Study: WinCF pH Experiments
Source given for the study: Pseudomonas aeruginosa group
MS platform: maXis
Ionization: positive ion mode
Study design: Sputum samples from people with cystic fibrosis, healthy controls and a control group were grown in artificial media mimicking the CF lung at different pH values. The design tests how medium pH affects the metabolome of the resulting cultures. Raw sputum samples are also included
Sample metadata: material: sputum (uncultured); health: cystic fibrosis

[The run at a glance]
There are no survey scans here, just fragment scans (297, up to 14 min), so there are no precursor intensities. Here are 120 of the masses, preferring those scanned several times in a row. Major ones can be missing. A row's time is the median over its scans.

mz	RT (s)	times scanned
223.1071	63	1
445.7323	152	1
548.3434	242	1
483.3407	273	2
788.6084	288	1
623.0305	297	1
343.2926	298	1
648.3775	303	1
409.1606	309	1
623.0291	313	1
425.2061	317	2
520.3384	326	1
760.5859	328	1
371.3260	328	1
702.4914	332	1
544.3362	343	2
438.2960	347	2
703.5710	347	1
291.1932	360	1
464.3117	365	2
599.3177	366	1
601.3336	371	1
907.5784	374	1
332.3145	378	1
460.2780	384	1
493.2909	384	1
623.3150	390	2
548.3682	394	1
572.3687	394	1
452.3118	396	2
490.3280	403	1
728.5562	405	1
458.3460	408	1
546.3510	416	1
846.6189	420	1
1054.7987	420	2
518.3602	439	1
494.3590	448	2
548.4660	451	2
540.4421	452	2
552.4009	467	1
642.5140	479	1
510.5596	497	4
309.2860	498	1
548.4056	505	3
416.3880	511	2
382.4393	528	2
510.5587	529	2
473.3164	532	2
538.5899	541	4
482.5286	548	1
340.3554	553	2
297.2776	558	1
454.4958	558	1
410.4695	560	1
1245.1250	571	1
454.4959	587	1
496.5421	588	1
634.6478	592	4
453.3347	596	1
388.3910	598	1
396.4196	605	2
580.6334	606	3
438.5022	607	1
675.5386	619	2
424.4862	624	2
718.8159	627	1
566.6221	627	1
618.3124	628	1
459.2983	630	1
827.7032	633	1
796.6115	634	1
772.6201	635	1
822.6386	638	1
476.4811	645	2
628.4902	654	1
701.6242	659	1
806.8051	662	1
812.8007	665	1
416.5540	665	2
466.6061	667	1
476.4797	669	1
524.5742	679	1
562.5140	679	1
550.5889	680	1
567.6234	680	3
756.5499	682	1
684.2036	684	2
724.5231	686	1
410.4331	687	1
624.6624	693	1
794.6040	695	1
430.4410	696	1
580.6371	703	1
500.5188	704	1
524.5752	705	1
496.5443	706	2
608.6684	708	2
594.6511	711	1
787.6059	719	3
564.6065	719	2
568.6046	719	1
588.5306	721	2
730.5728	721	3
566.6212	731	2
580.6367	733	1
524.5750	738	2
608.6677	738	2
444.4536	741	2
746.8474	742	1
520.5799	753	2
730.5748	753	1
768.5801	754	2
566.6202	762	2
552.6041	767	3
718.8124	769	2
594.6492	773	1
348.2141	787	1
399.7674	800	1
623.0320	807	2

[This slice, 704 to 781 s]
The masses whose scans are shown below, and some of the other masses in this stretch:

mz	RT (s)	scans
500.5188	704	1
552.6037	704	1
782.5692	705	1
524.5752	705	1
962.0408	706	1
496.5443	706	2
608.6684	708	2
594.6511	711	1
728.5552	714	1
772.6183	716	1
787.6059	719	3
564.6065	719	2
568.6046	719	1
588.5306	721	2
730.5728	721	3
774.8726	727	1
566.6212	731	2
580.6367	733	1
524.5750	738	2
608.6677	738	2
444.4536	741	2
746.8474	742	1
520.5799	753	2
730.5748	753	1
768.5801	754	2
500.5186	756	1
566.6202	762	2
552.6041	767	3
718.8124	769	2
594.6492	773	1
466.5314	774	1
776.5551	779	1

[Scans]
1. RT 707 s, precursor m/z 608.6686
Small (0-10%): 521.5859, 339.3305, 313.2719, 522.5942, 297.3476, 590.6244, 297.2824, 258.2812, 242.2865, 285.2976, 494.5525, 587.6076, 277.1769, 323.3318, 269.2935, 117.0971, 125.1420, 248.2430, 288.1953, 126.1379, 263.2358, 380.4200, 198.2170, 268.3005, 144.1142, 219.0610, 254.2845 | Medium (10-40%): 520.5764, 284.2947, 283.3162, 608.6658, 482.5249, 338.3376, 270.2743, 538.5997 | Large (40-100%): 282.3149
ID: Best ion formula, uncertain: C41H86NO+. A better scan would help confirm this.
Peak formulas, by exact mass:
  254.2845 = C17H36N+
  268.3005 = C18H38N+
  282.3149 = C19H40N+
  284.2947 = C18H38NO+
  323.3318 = C22H43O+
  522.5942 = C36H76N+ loss of C5H10O
  608.6658 = C41H86NO+ (precursor)

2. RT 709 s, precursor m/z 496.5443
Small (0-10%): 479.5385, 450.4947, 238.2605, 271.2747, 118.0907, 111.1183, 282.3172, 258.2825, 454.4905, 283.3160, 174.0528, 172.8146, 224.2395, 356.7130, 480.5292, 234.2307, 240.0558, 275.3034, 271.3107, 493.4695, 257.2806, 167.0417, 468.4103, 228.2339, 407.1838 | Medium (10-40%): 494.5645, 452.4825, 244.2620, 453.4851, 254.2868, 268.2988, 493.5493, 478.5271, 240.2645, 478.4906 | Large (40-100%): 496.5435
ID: Best ion formula, uncertain: C33H70NO+.

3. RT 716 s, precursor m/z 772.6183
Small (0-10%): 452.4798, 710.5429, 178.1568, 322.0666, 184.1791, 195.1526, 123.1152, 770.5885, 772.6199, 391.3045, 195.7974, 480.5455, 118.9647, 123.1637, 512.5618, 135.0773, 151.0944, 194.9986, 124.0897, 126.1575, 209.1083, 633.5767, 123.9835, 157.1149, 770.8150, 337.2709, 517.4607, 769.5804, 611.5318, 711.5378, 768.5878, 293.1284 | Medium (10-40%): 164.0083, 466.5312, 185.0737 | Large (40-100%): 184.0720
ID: [M+H]+ of PC O-36:2, C44H86NO7P (rule-based lipid annotation). Only the total of carbons and double bonds is known.
Peak formulas, by exact mass:
  184.0720 = C5H15NO4P+
  452.4798 = C30H62NO+
  466.5312 = C32H68N+
  710.5429 = C41H77NO6P+
  772.6199 = C44H87NO7P+ (precursor)

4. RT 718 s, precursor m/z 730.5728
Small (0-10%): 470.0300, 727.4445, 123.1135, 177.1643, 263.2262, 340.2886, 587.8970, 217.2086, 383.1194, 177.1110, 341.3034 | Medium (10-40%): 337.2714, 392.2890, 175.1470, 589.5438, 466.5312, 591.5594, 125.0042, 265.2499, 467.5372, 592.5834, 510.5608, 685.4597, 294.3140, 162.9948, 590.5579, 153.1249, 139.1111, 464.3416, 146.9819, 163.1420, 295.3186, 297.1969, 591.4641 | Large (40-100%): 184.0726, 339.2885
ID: Best ion formula, uncertain: C41H81NO7P+.
Peak formulas, by exact mass:
  139.1111 = C9H15O+
  175.1470 = C13H19+
  177.1643 = C13H21+
  184.0726 = C5H15NO4P+
  294.3140 = C20H40N+
  337.2714 = C21H37O3+
  339.2885 = C21H39O3+
  341.3034 = C21H41O3+
  392.2890 = C24H40O4+•
  466.5312 = C32H68N+
  510.5608 = C34H72NO+

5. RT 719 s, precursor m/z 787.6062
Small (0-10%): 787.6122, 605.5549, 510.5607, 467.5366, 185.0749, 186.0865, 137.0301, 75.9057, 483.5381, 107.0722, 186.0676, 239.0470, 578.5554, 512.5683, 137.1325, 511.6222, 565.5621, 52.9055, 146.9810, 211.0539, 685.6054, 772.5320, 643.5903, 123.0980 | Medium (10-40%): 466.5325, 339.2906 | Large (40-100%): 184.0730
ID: Best ion formula, uncertain: C44H85NO8P+. Likely class: Glycerophospholipids. The selected precursor is its M+1 isotope peak.

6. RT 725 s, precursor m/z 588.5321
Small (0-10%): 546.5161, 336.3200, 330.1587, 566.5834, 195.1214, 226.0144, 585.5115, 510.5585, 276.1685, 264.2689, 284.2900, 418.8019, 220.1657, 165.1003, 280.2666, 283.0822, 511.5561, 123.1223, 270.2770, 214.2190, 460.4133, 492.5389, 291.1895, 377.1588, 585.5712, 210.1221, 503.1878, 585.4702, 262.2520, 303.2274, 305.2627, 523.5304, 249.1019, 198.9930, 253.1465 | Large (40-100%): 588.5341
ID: Ion formula C36H71NNaO3+; adduct and structure open. This ion alone may not settle the call.

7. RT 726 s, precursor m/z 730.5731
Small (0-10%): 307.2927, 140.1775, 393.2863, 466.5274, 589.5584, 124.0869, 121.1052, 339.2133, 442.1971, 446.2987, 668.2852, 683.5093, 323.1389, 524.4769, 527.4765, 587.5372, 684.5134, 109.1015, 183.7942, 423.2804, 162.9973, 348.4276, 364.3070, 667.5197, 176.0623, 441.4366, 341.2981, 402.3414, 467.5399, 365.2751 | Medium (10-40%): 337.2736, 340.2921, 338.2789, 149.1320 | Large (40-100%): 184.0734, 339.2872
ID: Best ion formula, uncertain: C41H81NO7P+.
Peak formulas, by exact mass:
  109.1015 = C8H13+
  149.1320 = C11H17+
  184.0734 = C5H15NO4P+
  323.1389 = C17H24O4P+
  337.2736 = C21H37O3+
  339.2872 = C21H39O3+
  587.5372 = C39H71O3+
  589.5584 = C39H73O3+

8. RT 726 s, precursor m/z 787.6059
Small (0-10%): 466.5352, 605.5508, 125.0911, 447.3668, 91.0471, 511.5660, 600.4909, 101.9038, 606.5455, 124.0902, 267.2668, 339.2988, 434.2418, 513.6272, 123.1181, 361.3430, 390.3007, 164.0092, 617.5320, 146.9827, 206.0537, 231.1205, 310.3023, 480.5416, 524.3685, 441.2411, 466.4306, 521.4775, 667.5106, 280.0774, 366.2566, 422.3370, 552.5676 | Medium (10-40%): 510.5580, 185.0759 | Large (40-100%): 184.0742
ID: Best ion formula, uncertain: C44H85NO8P+. The selected precursor is its M+1 isotope peak.

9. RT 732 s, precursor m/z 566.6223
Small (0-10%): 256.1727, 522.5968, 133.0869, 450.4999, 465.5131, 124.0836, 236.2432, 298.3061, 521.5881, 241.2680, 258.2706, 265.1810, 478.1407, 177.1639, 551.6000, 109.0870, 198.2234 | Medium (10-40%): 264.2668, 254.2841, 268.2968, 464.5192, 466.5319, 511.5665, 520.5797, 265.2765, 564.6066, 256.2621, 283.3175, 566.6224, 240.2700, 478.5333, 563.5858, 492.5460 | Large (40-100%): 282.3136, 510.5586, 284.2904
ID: Best ion formula, uncertain: C38H80NO+.
Peak formulas, by exact mass:
  254.2841 = C17H36N+
  256.2621 = C16H34NO+
  282.3136 = C19H40N+
  450.4999 = C31H64N+
  464.5192 = C32H66N+
  466.5319 = C32H68N+
  478.5333 = C33H68N+ loss of C5H12O
  510.5586 = C34H72NO+ loss of C4H8
  520.5797 = C36H74N+ loss of C2H6O
  522.5968 = C36H76N+ loss of C2H4O
  566.6224 = C38H80NO+ (precursor)

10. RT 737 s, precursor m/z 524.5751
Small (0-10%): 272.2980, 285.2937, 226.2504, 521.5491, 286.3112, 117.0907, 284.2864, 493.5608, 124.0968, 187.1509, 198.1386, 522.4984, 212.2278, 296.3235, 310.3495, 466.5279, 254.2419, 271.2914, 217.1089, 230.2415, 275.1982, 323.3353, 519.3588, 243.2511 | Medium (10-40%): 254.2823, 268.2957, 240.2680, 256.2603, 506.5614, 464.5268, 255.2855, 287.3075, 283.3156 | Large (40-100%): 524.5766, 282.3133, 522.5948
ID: Best ion formula, uncertain: C35H74NO+.

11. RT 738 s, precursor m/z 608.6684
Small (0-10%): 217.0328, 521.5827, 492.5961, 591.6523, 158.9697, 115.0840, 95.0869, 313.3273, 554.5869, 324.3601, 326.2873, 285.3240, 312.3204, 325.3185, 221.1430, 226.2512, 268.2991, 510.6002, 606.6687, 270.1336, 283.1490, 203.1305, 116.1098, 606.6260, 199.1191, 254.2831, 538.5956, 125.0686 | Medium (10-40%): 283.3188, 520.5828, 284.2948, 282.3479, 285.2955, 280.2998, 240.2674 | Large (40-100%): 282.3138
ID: Best ion formula, uncertain: C41H86NO+. A better scan would help confirm this.
Peak formulas, by exact mass:
  226.2512 = C15H32N+
  240.2674 = C16H34N+
  254.2831 = C17H36N+
  268.2991 = C18H38N+
  280.2998 = C19H38N+
  282.3138 = C19H40N+
  284.2948 = C18H38NO+
  324.3601 = C22H46N+
  520.5828 = C36H74N+ loss of C5H12O

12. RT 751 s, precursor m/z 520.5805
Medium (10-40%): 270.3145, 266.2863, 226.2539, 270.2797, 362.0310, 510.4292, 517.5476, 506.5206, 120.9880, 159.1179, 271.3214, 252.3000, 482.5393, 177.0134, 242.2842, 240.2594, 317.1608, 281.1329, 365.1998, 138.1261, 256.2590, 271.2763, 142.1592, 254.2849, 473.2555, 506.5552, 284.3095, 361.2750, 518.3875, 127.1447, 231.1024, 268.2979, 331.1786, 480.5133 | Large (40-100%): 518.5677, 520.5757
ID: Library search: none. Candidate ion formulas, none certain: C36H74N+ 0.20. Low-mass fragments fit 142.1592 C9H20N+.

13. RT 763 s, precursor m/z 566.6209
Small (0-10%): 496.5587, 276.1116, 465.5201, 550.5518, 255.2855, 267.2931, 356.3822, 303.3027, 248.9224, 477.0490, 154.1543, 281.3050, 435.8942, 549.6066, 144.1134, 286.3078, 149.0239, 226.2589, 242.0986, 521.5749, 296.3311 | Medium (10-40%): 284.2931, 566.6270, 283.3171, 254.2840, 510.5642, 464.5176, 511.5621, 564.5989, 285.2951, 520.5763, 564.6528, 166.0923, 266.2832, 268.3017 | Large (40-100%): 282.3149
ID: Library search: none. Candidate ion formulas, none certain: C38H80NO+ 0.27. Mass differences fit C2H6O to 520.5763.

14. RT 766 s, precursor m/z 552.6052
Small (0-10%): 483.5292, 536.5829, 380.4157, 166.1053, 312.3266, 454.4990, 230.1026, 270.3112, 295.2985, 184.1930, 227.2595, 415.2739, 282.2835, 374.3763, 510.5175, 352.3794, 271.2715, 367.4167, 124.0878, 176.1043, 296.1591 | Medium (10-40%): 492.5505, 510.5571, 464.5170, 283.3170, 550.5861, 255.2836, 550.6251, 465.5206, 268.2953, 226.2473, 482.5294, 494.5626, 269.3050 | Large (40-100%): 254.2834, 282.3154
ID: Best ion formula, uncertain: C37H78NO+. A better scan would help confirm this.
Peak formulas, by exact mass:
  254.2834 = C17H36N+
  282.3154 = C19H40N+
  295.2985 = C20H39O+
  312.3266 = C20H42NO+
  454.4990 = C30H64NO+ loss of C7H14
  464.5170 = C32H66N+ loss of C5H12O
  482.5294 = C32H68NO+ loss of C5H10
  492.5505 = C34H70N+ loss of C3H8O
  494.5626 = C34H72N+ loss of C3H6O
  510.5571 = C34H72NO+ loss of C3H6

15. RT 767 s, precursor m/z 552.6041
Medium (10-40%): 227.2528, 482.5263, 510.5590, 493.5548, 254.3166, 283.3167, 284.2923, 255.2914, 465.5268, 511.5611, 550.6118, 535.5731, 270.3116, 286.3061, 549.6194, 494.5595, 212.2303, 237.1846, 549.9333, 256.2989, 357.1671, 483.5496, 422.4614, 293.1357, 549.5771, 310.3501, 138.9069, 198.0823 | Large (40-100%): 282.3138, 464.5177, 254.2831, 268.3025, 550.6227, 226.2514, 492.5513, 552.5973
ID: Best ion formula, uncertain: C37H78NO+. A better scan would help confirm this.

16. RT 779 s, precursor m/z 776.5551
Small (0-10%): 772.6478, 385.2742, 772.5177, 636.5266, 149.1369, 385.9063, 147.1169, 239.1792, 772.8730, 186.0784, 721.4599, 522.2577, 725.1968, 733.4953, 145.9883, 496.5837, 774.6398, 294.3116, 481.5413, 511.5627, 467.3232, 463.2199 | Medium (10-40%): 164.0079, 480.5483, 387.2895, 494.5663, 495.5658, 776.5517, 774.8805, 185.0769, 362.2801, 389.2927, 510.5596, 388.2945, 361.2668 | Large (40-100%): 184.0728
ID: Level 4: C45H79NO7P+.
Peak formulas, by exact mass:
  147.1169 = C11H15+
  184.0728 = C5H15NO4P+
  239.1792 = C18H23+
  362.2801 = C19H41NO3P+
  385.2742 = C25H37O3+
  387.2895 = C25H39O3+
  388.2945 = C21H43NO3P+
  389.2927 = C24H39NO3+•
  480.5483 = C33H70N+
  494.5663 = C34H72N+
  510.5596 = C34H72NO+
  522.2577 = C27H41NO7P+
  776.5517 = C45H79NO7P+ (precursor)

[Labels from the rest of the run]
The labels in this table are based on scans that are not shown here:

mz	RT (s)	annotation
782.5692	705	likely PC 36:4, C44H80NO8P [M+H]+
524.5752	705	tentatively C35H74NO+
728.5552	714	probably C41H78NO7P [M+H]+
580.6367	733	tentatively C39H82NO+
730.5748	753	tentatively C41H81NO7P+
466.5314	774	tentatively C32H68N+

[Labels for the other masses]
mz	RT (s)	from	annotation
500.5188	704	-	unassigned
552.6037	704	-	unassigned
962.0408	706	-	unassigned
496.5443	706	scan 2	tentatively C33H70NO+
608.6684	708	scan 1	tentatively C41H86NO+
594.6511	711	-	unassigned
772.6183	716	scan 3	PC O-36:2, C44H86NO7P [M+H]+
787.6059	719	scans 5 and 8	perhaps an isotope peak of C44H85NO8P+
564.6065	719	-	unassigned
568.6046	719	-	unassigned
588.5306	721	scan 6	probably C36H71NNaO3+
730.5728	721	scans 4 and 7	tentatively C41H81NO7P+
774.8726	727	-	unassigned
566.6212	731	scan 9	tentatively C38H80NO+
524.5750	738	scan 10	tentatively C35H74NO+
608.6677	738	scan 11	tentatively C41H86NO+
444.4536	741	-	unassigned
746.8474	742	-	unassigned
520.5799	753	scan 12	unassigned
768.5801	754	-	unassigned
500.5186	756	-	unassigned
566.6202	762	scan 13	unassigned
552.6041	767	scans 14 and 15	tentatively C37H78NO+
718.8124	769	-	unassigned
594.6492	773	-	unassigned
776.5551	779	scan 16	C45H79NO7P+